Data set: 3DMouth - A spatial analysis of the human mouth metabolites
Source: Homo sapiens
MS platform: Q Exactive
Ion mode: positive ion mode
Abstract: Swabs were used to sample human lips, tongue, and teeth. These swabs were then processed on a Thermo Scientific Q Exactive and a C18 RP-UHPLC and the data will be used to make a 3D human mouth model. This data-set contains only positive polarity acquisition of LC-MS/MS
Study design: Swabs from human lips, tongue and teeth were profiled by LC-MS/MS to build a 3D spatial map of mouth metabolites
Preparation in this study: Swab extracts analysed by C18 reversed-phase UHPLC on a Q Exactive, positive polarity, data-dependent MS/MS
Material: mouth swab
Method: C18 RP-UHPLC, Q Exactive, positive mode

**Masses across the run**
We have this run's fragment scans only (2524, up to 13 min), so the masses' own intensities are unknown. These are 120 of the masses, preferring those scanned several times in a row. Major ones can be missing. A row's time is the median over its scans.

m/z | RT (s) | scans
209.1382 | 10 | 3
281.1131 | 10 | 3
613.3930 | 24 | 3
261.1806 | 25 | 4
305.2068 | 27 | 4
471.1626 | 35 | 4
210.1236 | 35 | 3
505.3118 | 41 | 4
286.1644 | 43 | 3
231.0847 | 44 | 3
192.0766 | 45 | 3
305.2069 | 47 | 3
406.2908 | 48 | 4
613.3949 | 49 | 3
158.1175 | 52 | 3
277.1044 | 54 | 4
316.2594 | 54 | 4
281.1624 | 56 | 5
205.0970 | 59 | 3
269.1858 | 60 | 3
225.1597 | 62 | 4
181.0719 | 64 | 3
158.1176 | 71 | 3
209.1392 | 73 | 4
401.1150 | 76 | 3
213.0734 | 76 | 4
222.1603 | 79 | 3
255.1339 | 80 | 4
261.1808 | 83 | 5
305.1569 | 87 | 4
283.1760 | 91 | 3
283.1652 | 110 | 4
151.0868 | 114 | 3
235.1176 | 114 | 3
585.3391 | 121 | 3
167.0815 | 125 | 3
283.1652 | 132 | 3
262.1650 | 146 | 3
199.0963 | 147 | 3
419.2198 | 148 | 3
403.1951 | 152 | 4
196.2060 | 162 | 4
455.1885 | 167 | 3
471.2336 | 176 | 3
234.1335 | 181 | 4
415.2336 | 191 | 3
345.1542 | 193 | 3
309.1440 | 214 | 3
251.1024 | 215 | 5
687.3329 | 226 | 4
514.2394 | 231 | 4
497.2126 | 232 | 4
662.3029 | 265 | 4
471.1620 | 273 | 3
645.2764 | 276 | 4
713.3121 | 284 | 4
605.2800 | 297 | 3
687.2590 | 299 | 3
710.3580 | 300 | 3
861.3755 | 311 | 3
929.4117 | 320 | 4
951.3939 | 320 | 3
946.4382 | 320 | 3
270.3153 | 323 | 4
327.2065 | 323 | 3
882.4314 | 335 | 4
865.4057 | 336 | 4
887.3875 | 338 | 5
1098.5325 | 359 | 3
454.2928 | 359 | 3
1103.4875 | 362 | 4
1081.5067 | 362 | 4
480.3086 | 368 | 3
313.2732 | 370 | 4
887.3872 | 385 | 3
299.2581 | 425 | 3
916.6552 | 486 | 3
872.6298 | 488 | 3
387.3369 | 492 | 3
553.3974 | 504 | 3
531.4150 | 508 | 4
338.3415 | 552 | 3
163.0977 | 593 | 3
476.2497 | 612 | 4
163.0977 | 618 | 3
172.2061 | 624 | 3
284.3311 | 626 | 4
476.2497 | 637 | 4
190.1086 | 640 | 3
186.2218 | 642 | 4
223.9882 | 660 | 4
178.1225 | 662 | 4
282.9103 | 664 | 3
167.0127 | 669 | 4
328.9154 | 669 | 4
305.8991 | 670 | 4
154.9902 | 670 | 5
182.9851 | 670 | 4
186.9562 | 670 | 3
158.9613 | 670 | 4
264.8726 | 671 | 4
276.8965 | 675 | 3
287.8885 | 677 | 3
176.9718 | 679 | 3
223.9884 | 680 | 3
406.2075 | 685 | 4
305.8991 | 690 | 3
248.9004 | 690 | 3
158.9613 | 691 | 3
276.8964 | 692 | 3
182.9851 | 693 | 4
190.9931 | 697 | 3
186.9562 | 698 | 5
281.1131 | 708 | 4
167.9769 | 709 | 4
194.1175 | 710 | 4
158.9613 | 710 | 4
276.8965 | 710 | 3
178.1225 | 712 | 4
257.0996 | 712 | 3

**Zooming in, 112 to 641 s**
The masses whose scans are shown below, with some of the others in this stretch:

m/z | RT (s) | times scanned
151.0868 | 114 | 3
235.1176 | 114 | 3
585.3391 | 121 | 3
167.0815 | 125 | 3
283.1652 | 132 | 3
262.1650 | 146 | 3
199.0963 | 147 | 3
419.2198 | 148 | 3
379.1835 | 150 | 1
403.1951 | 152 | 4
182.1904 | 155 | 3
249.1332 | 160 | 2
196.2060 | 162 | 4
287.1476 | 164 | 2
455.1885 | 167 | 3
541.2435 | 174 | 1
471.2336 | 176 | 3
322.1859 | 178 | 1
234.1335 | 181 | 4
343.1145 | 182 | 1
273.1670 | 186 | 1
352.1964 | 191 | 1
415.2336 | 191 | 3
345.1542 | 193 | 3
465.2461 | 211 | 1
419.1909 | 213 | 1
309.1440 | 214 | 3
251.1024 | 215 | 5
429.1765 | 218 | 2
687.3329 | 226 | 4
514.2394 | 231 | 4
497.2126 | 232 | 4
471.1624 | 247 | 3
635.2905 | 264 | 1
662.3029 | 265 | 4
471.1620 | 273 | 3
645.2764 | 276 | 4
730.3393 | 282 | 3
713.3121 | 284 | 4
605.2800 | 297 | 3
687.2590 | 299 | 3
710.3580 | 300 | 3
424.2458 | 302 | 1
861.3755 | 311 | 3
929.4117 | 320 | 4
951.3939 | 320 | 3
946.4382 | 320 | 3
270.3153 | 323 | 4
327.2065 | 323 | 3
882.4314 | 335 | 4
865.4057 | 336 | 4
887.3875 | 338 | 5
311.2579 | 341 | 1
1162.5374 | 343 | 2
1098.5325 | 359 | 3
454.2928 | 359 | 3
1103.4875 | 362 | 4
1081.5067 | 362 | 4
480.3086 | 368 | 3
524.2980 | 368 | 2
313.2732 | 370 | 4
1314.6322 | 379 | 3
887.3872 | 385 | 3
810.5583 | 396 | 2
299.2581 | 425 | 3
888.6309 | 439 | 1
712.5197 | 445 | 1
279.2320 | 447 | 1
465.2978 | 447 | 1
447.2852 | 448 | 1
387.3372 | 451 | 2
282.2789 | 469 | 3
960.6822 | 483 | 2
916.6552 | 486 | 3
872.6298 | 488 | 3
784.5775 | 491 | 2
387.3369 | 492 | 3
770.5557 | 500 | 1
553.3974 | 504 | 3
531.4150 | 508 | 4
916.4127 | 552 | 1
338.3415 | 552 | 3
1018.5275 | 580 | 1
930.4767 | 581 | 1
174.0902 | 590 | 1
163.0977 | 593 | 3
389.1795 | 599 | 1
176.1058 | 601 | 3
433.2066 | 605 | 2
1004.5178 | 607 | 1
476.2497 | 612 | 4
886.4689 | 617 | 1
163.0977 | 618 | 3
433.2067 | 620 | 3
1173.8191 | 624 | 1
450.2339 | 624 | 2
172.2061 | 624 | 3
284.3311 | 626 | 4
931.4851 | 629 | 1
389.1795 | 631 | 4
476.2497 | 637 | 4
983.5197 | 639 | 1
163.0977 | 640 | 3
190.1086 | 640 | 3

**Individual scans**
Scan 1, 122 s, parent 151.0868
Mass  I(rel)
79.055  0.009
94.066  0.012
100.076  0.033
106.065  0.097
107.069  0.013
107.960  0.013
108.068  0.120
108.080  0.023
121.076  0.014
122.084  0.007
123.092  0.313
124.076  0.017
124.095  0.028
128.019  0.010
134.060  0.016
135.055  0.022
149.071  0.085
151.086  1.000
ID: Composition C8H11N2O+; not identified further. Possibly formed in the source. Confidence 1.00.
Peak assignments:
  151.086 C8H11N2O+ precursor
  135.055 C7H7N2O+ loss of CH4
  134.060 C8H8NO+ loss of NH3
  124.076 C7H10NO+ loss of HCN
  123.092 C7H11N2+ loss of CO
  121.076 C7H9N2+ loss of CH2O
  108.080 C7H10N+ loss of HNCO
  108.068 C6H8N2+•
  106.065 C7H8N+ loss of CH3NO

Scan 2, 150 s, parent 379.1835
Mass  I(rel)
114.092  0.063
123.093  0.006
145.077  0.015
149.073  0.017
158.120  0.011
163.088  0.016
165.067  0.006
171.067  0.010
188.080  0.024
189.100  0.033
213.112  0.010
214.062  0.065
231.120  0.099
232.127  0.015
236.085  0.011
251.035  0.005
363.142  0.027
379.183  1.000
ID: Composition C17H28N2NaO6+; not identified further. Another ion of the same compound would help confirm this. Confidence 0.92.
Peak assignments:
  379.183 C17H28N2NaO6+ precursor
  231.120 C9H20NaO5+
  213.112 C11H17O4+
  189.100 C9H14N2NaO+
  171.067 C11H9NO+•
  145.077 C9H9N2+
  114.092 C6H12NO+

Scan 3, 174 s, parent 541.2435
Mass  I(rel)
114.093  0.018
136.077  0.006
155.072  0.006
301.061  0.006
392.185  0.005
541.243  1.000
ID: Best ion formula, uncertain: C22H46KO10S+. Another ion of the same compound would help confirm this.

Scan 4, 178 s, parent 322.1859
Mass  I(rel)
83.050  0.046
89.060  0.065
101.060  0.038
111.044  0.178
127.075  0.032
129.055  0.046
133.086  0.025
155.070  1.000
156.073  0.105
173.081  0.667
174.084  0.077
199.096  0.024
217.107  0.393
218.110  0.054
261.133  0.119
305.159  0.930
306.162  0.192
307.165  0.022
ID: [M+NH4]+ of C14H24O7; best candidate, uncertain: 1,4,7,10,13-pentaoxacyclononadecane-14,19-dione, O=C1CCCCC(=O)OCCOCCOCCOCCO1. Confidence 0.52.
Peak assignments:
  305.159 C14H25O7+ loss of NH3
  261.133 C12H21O6+ loss of C2H7NO
  217.107 C10H17O5+
  173.081 C8H13O4+
  129.055 C6H9O3+
  111.044 C6H7O2+
  89.060 C4H9O2+
  83.050 C5H7O+
Structure candidates for C14H24O7 [M+NH4]+, most likely first:
  1,4,7,10,13-pentaoxacyclononadecane-14,19-dione, O=C1CCCCC(=O)OCCOCCOCCOCCO1, p=52%
  not listed, p=48%

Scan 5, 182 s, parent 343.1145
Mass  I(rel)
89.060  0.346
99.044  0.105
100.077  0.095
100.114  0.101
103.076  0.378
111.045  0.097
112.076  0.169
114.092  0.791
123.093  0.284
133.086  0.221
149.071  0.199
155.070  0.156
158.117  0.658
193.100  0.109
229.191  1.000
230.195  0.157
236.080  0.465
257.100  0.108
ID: Elutes with scan 4, and the two masses fit one molecule, C14H24O7, as [M+NH4]+ there and [M+K]+ here. Going by this scan only: Small ions: 111.045 C6H7O2+, 103.076 C5H11O2+, 99.044 C5H7O2+, 89.060 C4H9O2+. Possible markers: 89.060 (polyethylene glycol unit).

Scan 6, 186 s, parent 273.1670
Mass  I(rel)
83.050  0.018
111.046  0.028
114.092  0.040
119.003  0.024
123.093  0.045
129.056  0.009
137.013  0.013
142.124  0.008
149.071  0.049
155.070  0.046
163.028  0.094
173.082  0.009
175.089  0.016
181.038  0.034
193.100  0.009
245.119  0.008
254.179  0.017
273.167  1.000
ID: Composition C12H26NaO5+; not identified further. Another ion of the same compound would help confirm this.

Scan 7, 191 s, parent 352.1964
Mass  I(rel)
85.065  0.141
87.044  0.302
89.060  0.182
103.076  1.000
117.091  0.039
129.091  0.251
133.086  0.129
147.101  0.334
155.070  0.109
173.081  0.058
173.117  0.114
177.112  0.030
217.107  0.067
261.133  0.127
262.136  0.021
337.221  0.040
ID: Best ion formula, uncertain: C15H30NO8+. Confidence 0.53.
Peak assignments:
  261.133 C12H21O6+ loss of C3H9NO2
  217.107 C10H17O5+
  173.117 C9H17O3+
  173.081 C8H13O4+
  147.101 C7H15O3+
  133.086 C6H13O3+
  129.091 C7H13O2+
  103.076 C5H11O2+
  89.060 C4H9O2+
  87.044 C4H7O2+
  85.065 C5H9O+

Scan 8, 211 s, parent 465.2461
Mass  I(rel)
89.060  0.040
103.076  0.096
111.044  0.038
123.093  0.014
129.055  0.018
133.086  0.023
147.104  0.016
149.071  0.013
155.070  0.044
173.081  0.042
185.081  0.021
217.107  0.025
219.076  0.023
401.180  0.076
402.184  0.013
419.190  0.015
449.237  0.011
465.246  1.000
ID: Likely formula C20H42O9 ([M+K]+, ion C20H42KO9+). Confidence 0.93. Class: Organooxygen compounds. Another ion of the same compound would help confirm this.
Peak assignments:
  465.246 C20H42KO9+ precursor
  217.107 C10H17O5+
  185.081 C9H13O4+
  173.081 C8H13O4+
  133.086 C6H13O3+
  129.055 C6H9O3+
  111.044 C6H7O2+
  103.076 C5H11O2+
  89.060 C4H9O2+

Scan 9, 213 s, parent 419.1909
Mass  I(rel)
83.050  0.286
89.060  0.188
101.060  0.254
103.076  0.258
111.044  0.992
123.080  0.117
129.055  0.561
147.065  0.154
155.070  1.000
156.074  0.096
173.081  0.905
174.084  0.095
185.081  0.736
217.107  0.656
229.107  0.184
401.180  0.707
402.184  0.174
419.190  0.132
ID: Best ion formula, uncertain: C19H31O10+. Confidence 0.82.
Peak assignments:
  419.190 C19H31O10+ precursor
  401.180 C19H29O9+ loss of H2O
  229.107 C11H17O5+
  217.107 C10H17O5+
  185.081 C9H13O4+
  173.081 C8H13O4+
  147.065 C6H11O4+
  129.055 C6H9O3+
  123.080 C8H11O+
  111.044 C6H7O2+
  103.076 C5H11O2+
  101.060 C5H9O2+
  89.060 C4H9O2+
  83.050 C5H7O+

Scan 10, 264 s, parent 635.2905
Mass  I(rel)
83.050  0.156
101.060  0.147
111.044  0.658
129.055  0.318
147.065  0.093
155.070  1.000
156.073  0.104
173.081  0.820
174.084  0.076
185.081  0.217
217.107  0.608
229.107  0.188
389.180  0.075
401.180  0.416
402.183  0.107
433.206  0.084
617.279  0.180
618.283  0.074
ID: Best ion formula, uncertain: C29H47O15+. Confidence 0.90.
Peak assignments:
  617.279 C29H45O14+ loss of H2O
  433.206 C20H33O10+
  401.180 C19H29O9+
  389.180 C18H29O9+
  229.107 C11H17O5+
  217.107 C10H17O5+
  185.081 C9H13O4+
  173.081 C8H13O4+
  147.065 C6H11O4+
  129.055 C6H9O3+
  111.044 C6H7O2+
  101.060 C5H9O2+
  83.050 C5H7O+

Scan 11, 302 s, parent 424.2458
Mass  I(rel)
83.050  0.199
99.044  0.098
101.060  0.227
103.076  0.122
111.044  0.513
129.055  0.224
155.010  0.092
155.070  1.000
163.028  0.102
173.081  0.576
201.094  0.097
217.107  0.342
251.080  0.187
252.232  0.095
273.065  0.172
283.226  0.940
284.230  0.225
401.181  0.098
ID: Level 3: LPE 14:1 | C19H38NO7P | [M+H]+.
Peak assignments:
  283.226 C17H31O3+
  252.232 C16H30NO+
  173.081 C8H13O4+
  163.028 C8H5NO3+•
  155.010 C3H8O5P+
  129.055 C6H9O3+
  111.044 C6H7O2+
  103.076 C5H11O2+
  101.060 C5H9O2+
  99.044 C5H7O2+
  83.050 C5H7O+

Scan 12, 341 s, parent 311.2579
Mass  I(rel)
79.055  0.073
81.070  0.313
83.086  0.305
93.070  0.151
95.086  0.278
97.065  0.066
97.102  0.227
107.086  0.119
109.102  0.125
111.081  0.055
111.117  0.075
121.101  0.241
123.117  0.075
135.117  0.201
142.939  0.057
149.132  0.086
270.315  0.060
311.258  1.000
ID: Composition C19H35O3+; not identified further. Confidence 1.00. Class: Glycerolipids.
Peak assignments:
  311.258 C19H35O3+ precursor
  149.132 C11H17+
  135.117 C10H15+
  123.117 C9H15+
  121.101 C9H13+
  111.117 C8H15+
  111.081 C7H11O+
  109.102 C8H13+
  107.086 C8H11+
  97.102 C7H13+
  97.065 C6H9O+
  95.086 C7H11+
  93.070 C7H9+
  83.086 C6H11+
  81.070 C6H9+
  79.055 C6H7+

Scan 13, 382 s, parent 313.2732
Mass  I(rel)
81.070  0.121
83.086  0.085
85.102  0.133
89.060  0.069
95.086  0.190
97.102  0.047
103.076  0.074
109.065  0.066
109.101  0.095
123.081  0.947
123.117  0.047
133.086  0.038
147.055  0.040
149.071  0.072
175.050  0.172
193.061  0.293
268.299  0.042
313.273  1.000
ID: Composition C19H37O3+; not identified further. Confidence 0.99.
Peak assignments:
  313.273 C19H37O3+ precursor
  123.117 C9H15+
  123.081 C8H11O+
  109.101 C8H13+
  109.065 C7H9O+
  103.076 C5H11O2+
  97.102 C7H13+
  95.086 C7H11+
  85.102 C6H13+
  83.086 C6H11+
  81.070 C6H9+

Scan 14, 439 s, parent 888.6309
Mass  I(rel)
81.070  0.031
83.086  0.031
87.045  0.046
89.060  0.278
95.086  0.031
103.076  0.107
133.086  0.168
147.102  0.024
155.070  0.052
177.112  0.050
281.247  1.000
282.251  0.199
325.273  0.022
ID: C48H91NO11P+ fits the precursor's mass; [M+NH4]+ of C48H87O11P. Structure not assigned.
Peak assignments:
  281.247 C18H33O2+
  103.076 C5H11O2+
  87.045 C4H7O2+

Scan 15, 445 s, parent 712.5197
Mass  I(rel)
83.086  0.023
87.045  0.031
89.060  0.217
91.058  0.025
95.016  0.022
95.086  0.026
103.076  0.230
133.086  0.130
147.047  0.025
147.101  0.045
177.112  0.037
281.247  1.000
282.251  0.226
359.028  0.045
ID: Likely formula C36H70O12 ([M+NH4]+, ion C36H74NO12+). Confidence 0.93. Class: Fatty Acyls.
Peak assignments:
  281.247 C18H33O2+
  147.101 C7H15O3+
  133.086 C6H13O3+
  103.076 C5H11O2+
  89.060 C4H9O2+
Structure candidates for C36H70O12 [M+NH4]+, most likely first:
  CCCCCCC(O)CC=CCCCCCCCC(=O)OCCOCCOCCOCCOCCOCCOCCOCCOCCO (in silico), p=7%
  CCCCCCC=CCCCCCCCC(=O)OCCOCCOCCOCCOCCOCCOCCOCCOCCOCCO (in silico), p=3%
  not listed, p=90%

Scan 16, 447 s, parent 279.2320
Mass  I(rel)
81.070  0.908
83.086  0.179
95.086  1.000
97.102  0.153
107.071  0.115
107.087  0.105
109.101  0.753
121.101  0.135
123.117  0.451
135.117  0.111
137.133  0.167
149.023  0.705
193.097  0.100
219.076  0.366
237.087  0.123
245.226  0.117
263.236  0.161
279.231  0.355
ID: Composition C18H31O2+; not identified further. Confidence 1.00. Class: Fatty Acyls.
Peak assignments:
  279.231 C18H31O2+ precursor
  137.133 C10H17+
  135.117 C10H15+
  123.117 C9H15+
  121.101 C9H13+
  109.101 C8H13+
  97.102 C7H13+
  95.086 C7H11+
  83.086 C6H11+
  81.070 C6H9+

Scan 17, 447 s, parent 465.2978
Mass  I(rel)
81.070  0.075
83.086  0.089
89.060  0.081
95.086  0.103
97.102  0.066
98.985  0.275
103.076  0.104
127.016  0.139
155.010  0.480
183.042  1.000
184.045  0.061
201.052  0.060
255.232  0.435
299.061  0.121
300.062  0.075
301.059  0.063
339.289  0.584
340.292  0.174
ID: Likely formula C23H45O7P ([M+H]+, ion C23H46O7P+). Confidence 0.91.
Peak assignments:
  339.289 C21H39O3+
  255.232 C16H31O2+
  201.052 C5H14O6P+
  183.042 C5H12O5P+
  155.010 C3H8O5P+
  127.016 C2H8O4P+
  103.076 C5H11O2+
  98.985 H4O4P+
  97.102 C7H13+
  95.086 C7H11+
  89.060 C4H9O2+
  83.086 C6H11+
  81.070 C6H9+
Structure candidates for C23H45O7P [M+H]+, most likely first:
  CCCCCCCCC=CCCCCCCCC(=O)OCC(O)COP(=O)(O)OCC, p=51%
  CCCCCCCCC=CCCCCCCCC(=O)OCC(O)COP(=O)(OC)OC, p=10%
  not listed, p=39%

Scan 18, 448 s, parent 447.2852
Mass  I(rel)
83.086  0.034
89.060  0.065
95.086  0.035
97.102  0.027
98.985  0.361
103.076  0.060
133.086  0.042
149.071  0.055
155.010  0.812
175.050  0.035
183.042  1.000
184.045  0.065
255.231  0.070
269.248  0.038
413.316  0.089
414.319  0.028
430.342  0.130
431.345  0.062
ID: Appears at about the same time as scan 17, and together they fit one molecule, C23H45O7P, as [M+H]+ there and [M+H-H2O]+ here. That would make the ion C23H44O6P+.
Peak assignments:
  255.231 C16H31O2+
  183.042 C5H12O5P+
  155.010 C3H8O5P+
  103.076 C5H11O2+
  98.985 H4O4P+

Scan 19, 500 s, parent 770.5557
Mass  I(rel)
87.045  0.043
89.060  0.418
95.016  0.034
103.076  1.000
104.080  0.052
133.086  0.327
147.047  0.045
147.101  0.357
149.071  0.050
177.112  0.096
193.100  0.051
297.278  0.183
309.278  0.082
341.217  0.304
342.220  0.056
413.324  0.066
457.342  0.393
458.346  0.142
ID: Small ions: 103.076 C5H11O2+, 89.060 C4H9O2+. Possible markers: 89.060 (polyethylene glycol unit).

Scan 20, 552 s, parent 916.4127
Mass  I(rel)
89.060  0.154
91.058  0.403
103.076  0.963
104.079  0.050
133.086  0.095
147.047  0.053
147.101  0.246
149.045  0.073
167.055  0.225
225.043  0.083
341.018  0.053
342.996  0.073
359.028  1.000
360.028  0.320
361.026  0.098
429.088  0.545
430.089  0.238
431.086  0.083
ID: Small ions: 103.076 C5H11O2+, 89.060 C4H9O2+. Possible markers: 89.060 (polyethylene glycol unit).

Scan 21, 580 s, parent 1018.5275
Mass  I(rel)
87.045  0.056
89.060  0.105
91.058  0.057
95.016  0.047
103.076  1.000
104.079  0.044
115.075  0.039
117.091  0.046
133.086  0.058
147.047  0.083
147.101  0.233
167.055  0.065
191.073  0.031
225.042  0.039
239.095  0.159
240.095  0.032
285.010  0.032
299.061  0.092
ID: Small ions: 103.076 C5H11O2+, 89.060 C4H9O2+, 87.045 C4H7O2+.

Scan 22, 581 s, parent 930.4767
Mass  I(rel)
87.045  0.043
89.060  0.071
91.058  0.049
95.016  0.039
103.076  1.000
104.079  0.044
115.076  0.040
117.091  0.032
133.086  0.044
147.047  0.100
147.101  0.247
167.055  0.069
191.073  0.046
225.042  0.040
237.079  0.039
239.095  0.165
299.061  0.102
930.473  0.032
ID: Small ions: 103.076 C5H11O2+, 89.060 C4H9O2+.

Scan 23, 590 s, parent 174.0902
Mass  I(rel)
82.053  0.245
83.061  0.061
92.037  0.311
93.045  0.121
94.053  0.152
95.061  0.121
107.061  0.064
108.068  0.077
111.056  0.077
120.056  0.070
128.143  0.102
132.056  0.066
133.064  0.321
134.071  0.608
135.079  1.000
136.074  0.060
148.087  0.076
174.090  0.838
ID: Small ions: 107.061 C6H7N2+.

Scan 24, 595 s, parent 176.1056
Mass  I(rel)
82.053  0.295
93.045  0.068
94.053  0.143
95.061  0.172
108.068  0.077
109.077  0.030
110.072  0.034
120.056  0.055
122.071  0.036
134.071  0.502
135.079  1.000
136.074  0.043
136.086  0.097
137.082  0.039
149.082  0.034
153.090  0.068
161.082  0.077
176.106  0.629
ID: Small ions: 134.071 C7H8N3+.

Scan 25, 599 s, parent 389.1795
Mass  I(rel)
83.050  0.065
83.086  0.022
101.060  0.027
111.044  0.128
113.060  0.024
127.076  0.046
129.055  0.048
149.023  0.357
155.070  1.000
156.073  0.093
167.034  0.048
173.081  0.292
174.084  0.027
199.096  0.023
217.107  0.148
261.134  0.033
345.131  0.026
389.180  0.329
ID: [M+H]+ of C18H28O9; best candidate, uncertain: 1,4,7,14,17-pentaoxacyclotricosane-8,13,18,23-tetrone, O=C1CCCCC(=O)OCCOC(=O)CCCCC(=O)OCCOCCO1. Confidence 0.65.
Peak assignments:
  389.180 C18H29O9+ precursor
  217.107 C10H17O5+
  173.081 C8H13O4+
  167.034 C8H7O4+
  149.023 C8H5O3+
  129.055 C6H9O3+
  127.076 C7H11O2+
  111.044 C6H7O2+
  83.050 C5H7O+
Structure candidates for C18H28O9 [M+H]+, most likely first:
  1,4,7,14,17-pentaoxacyclotricosane-8,13,18,23-tetrone, O=C1CCCCC(=O)OCCOC(=O)CCCCC(=O)OCCOCCO1, p=65%
  not listed, p=35%

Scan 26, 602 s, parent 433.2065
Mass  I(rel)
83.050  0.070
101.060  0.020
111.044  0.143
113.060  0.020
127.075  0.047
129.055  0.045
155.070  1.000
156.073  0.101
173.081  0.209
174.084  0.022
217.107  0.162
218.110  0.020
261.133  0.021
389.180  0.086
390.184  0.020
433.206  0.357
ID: [M+H]+ of C20H32O10; best candidate, uncertain: 1,4,7,14,17,20-hexaoxacyclohexacosane-8,13,21,26-tetrone, O=C1CCCCC(=O)OCCOCCOC(=O)CCCCC(=O)OCCOCCO1. Confidence 0.67. Class: Carboxylic acids and derivatives.
Peak assignments:
  433.206 C20H33O10+ precursor
  389.180 C18H29O9+ loss of C2H4O
  217.107 C10H17O5+
  173.081 C8H13O4+
  129.055 C6H9O3+
  127.075 C7H11O2+
  111.044 C6H7O2+
  83.050 C5H7O+
Structure candidates for C20H32O10 [M+H]+, most likely first:
  1,4,7,14,17,20-hexaoxacyclohexacosane-8,13,21,26-tetrone, O=C1CCCCC(=O)OCCOCCOC(=O)CCCCC(=O)OCCOCCO1, p=67%
  not listed, p=33%

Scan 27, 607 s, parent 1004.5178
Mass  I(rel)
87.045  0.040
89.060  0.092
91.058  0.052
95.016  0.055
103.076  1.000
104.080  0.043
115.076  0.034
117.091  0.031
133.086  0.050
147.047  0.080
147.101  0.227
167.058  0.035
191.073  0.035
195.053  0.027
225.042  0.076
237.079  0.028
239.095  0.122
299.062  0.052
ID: Small ions: 103.076 C5H11O2+, 89.060 C4H9O2+.

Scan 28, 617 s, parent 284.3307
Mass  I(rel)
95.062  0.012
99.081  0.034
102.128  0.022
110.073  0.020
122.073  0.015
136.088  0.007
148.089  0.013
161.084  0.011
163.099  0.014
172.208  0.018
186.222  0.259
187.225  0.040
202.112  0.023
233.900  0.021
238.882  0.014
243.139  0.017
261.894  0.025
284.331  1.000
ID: Best ion formula, uncertain: C19H42N+. A better scan would help confirm this. Confidence 0.81.
Peak assignments:
  284.331 C19H42N+ precursor
  186.222 C12H28N+ loss of C7H14
  102.128 C6H16N+

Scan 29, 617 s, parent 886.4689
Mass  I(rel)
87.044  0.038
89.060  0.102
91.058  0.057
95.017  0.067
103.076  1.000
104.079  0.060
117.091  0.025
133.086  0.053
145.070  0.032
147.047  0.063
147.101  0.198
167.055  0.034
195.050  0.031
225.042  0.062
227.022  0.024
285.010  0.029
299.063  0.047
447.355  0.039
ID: Small ions: 103.076 C5H11O2+, 89.060 C4H9O2+.

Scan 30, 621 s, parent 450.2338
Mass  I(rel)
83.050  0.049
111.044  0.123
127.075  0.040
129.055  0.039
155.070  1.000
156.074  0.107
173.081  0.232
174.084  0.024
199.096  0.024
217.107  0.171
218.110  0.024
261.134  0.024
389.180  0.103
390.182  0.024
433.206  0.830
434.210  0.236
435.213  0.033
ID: [M+NH4]+ of C20H32O10, probably 1,4,7,14,17,20-hexaoxacyclohexacosane-8,13,21,26-tetrone, O=C1CCCCC(=O)OCCOCCOC(=O)CCCCC(=O)OCCOCCO1. Confidence 0.74. Class: Carboxylic acids and derivatives.
Peak assignments:
  433.206 C20H33O10+ loss of NH3
  389.180 C18H29O9+ loss of C2H7NO
  217.107 C10H17O5+
  173.081 C8H13O4+
  111.044 C6H7O2+
  83.050 C5H7O+
Structure candidates for C20H32O10 [M+NH4]+, most likely first:
  1,4,7,14,17,20-hexaoxacyclohexacosane-8,13,21,26-tetrone, O=C1CCCCC(=O)OCCOCCOC(=O)CCCCC(=O)OCCOCCO1, p=74%
  not listed, p=26%

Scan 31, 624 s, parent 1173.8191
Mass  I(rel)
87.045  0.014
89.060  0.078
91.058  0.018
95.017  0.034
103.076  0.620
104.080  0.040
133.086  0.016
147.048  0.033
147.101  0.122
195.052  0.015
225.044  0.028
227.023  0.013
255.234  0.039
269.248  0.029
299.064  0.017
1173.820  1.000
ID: Small ions: 103.076 C5H11O2+, 89.060 C4H9O2+.

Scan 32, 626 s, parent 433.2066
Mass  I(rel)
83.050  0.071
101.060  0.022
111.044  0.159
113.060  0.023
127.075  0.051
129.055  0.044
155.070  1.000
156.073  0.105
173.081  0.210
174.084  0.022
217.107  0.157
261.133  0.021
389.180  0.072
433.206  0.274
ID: [M+H]+ of C20H32O10; best candidate, uncertain: 1,4,7,14,17,20-hexaoxacyclohexacosane-8,13,21,26-tetrone, O=C1CCCCC(=O)OCCOCCOC(=O)CCCCC(=O)OCCOCCO1. Confidence 0.67. Class: Carboxylic acids and derivatives.
Peak assignments:
  433.206 C20H33O10+ precursor
  389.180 C18H29O9+ loss of C2H4O
  217.107 C10H17O5+
  173.081 C8H13O4+
  129.055 C6H9O3+
  127.075 C7H11O2+
  111.044 C6H7O2+
  83.050 C5H7O+
Structure candidates for C20H32O10 [M+H]+, most likely first:
  1,4,7,14,17,20-hexaoxacyclohexacosane-8,13,21,26-tetrone, O=C1CCCCC(=O)OCCOCCOC(=O)CCCCC(=O)OCCOCCO1, p=67%
  not listed, p=33%

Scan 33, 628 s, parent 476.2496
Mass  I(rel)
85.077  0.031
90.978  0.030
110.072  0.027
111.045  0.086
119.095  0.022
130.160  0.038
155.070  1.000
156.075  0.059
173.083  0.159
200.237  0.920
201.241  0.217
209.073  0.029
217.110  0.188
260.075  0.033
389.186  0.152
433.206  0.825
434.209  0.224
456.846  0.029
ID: Candidate ion formulas, none certain: C22H38NO10+, score 0.38. Small ions: 111.045 C6H7O2+.

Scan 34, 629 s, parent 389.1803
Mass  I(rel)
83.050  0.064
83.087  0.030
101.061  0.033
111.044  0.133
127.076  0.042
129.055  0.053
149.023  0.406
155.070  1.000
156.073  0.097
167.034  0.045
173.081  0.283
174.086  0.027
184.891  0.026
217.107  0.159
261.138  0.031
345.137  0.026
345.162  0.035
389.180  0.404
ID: [M+H]+ of C18H28O9; best candidate, uncertain: 1,4,7,14,17-pentaoxacyclotricosane-8,13,18,23-tetrone, O=C1CCCCC(=O)OCCOC(=O)CCCCC(=O)OCCOCCO1. Confidence 0.65.
Peak assignments:
  389.180 C18H29O9+ precursor
  217.107 C10H17O5+
  173.081 C8H13O4+
  167.034 C8H7O4+
  149.023 C8H5O3+
  129.055 C6H9O3+
  127.076 C7H11O2+
  111.044 C6H7O2+
  83.050 C5H7O+
Structure candidates for C18H28O9 [M+H]+, most likely first:
  1,4,7,14,17-pentaoxacyclotricosane-8,13,18,23-tetrone, O=C1CCCCC(=O)OCCOC(=O)CCCCC(=O)OCCOCCO1, p=65%
  not listed, p=35%

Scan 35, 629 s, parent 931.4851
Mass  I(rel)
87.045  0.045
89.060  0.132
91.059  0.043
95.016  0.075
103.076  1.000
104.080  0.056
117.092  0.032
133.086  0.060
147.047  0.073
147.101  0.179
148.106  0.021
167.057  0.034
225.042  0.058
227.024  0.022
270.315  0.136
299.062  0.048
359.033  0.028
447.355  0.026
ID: Small ions: 103.076 C5H11O2+, 89.060 C4H9O2+.

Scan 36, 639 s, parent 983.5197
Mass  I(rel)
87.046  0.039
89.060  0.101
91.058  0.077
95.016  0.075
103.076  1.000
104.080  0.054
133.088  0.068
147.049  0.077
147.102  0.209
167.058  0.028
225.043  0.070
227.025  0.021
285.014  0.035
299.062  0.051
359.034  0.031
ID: Small ions: 103.076 C5H11O2+, 89.060 C4H9O2+.

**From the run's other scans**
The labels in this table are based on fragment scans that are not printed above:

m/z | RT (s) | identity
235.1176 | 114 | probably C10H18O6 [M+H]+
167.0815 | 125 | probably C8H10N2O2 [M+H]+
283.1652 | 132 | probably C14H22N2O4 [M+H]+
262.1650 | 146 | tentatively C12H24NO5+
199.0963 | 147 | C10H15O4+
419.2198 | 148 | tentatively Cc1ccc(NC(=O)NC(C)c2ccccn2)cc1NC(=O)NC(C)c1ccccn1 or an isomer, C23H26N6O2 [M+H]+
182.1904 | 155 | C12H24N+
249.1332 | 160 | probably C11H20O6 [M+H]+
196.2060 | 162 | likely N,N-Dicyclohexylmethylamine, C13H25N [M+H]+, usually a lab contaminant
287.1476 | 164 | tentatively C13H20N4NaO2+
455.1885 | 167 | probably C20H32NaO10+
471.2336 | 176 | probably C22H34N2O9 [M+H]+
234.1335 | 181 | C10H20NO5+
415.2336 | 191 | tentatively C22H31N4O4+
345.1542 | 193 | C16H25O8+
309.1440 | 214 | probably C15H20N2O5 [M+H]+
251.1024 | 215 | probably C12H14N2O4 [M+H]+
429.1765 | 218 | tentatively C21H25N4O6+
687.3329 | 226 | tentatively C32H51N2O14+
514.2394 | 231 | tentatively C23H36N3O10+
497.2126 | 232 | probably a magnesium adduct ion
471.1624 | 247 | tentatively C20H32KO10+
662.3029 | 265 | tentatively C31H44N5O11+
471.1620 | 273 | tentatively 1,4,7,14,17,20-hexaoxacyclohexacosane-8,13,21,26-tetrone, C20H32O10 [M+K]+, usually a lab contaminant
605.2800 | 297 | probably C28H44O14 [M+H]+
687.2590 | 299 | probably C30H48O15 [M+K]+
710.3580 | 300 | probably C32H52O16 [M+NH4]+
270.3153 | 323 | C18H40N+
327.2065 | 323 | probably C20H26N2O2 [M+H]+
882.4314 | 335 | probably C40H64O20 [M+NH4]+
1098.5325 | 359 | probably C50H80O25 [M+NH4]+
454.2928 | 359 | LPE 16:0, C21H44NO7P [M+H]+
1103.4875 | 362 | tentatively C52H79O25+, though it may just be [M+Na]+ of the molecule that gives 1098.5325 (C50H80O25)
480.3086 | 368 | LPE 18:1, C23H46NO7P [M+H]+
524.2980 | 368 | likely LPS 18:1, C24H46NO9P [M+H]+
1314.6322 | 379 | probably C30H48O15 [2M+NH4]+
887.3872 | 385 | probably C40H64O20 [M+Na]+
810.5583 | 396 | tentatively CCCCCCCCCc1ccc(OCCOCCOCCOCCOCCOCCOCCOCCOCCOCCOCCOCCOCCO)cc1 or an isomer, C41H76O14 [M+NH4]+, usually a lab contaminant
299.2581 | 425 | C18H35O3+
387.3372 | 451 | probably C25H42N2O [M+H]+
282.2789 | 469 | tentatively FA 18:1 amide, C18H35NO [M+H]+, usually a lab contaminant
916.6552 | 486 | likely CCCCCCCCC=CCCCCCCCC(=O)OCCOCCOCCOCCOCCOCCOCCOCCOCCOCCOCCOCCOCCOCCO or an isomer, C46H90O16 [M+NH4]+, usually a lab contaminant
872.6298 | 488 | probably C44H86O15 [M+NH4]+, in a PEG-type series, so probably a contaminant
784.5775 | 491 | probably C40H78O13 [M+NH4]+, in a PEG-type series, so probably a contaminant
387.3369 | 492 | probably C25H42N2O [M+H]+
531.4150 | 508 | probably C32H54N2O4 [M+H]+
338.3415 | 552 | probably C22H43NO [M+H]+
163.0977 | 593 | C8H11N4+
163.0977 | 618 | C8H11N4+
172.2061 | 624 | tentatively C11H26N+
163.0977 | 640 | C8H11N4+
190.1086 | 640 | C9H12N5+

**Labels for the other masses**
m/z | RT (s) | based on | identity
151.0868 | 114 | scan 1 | C8H11N2O+
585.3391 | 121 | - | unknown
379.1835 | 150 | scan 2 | probably C17H28N2NaO6+
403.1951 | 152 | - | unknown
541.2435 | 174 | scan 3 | tentatively C22H46KO10S+
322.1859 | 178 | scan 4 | tentatively 1,4,7,10,13-pentaoxacyclononadecane-14,19-dione, C14H24O7 [M+NH4]+, usually a lab contaminant
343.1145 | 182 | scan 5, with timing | probably [M+K]+ of the molecule that gives 322.1859 (C14H24O7), usually a lab contaminant
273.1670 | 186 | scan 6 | probably C12H26NaO5+
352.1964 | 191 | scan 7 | tentatively C15H30NO8+
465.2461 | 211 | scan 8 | probably C20H42O9 [M+K]+
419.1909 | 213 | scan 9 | tentatively C19H31O10+
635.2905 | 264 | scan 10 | tentatively C29H47O15+
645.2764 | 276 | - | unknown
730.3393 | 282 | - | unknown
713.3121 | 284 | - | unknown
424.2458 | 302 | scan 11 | LPE 14:1, C19H38NO7P [M+H]+
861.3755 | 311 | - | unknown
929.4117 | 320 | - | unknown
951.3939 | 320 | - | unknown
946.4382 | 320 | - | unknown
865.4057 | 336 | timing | probably [M+H]+ of the molecule that gives 882.4314 (C40H64O20)
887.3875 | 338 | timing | probably [M+Na]+ of the molecule that gives 882.4314 (C40H64O20)
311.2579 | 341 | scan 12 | C19H35O3+
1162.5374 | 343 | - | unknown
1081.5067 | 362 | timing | probably [M+H]+ of the molecule that gives 1098.5325 (C50H80O25)
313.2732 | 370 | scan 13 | C19H37O3+
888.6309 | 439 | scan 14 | probably C48H87O11P [M+NH4]+
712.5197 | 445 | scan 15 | probably C36H70O12 [M+NH4]+
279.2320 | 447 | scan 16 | C18H31O2+
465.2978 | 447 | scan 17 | probably C23H45O7P [M+H]+
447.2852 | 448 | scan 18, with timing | probably [M+H-H2O]+ of the molecule that gives 465.2978 (C23H45O7P)
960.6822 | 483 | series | likely a PEG-type polymer or detergent, in a series with steps of C2H4O
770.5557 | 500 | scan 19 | unknown
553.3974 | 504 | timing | probably [M+Na]+ of the molecule that gives 531.4150 (C32H54N2O4)
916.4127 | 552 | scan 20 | unknown
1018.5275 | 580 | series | likely a PEG-type polymer or detergent, in a series with steps of C2H4O
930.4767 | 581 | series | likely a PEG-type polymer or detergent, in a series with steps of C2H4O
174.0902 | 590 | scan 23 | unknown
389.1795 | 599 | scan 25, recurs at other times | tentatively 1,4,7,14,17-pentaoxacyclotricosane-8,13,18,23-tetrone, C18H28O9 [M+H]+, usually a lab contaminant (perhaps background, or a peak's tail)
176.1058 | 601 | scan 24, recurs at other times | unknown (perhaps background, or a peak's tail)
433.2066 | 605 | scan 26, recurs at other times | tentatively 1,4,7,14,17,20-hexaoxacyclohexacosane-8,13,21,26-tetrone, C20H32O10 [M+H]+, usually a lab contaminant (perhaps background, or a peak's tail)
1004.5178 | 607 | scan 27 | unknown
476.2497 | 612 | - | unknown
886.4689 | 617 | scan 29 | unknown
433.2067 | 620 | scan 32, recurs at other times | tentatively 1,4,7,14,17,20-hexaoxacyclohexacosane-8,13,21,26-tetrone, C20H32O10 [M+H]+, usually a lab contaminant (perhaps background, or a peak's tail)
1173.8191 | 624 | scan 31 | unknown
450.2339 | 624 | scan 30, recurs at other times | likely 1,4,7,14,17,20-hexaoxacyclohexacosane-8,13,21,26-tetrone, C20H32O10 [M+NH4]+, usually a lab contaminant (perhaps background, or a peak's tail)
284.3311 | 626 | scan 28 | tentatively C19H42N+
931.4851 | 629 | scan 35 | unknown
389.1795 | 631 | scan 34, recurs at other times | tentatively 1,4,7,14,17-pentaoxacyclotricosane-8,13,18,23-tetrone, C18H28O9 [M+H]+, usually a lab contaminant (perhaps background, or a peak's tail)
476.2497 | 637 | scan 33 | unknown
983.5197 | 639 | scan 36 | unknown

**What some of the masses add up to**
- At 178 s, 2 masses probably come from one molecule, tentatively 1,4,7,10,13-pentaoxacyclononadecane-14,19-dione (C14H24O7), usually a lab contaminant: 322.1859 [M+NH4]+ and 343.1145 [M+K]+.
- At 335 s, 3 masses probably come from one molecule, C40H64O20: 882.4314 [M+NH4]+, 865.4057 [M+H]+ and 887.3875 [M+Na]+.
- At 359 s, 2 masses probably come from one molecule, C50H80O25: 1098.5325 [M+NH4]+ and 1081.5067 [M+H]+.
- At 447 s, 2 masses probably come from one molecule, C23H45O7P: 465.2978 [M+H]+ and 447.2852 [M+H-H2O]+.
- At 508 s, 2 masses probably come from one molecule, C32H54N2O4: 531.4150 [M+H]+ and 553.3974 [M+Na]+.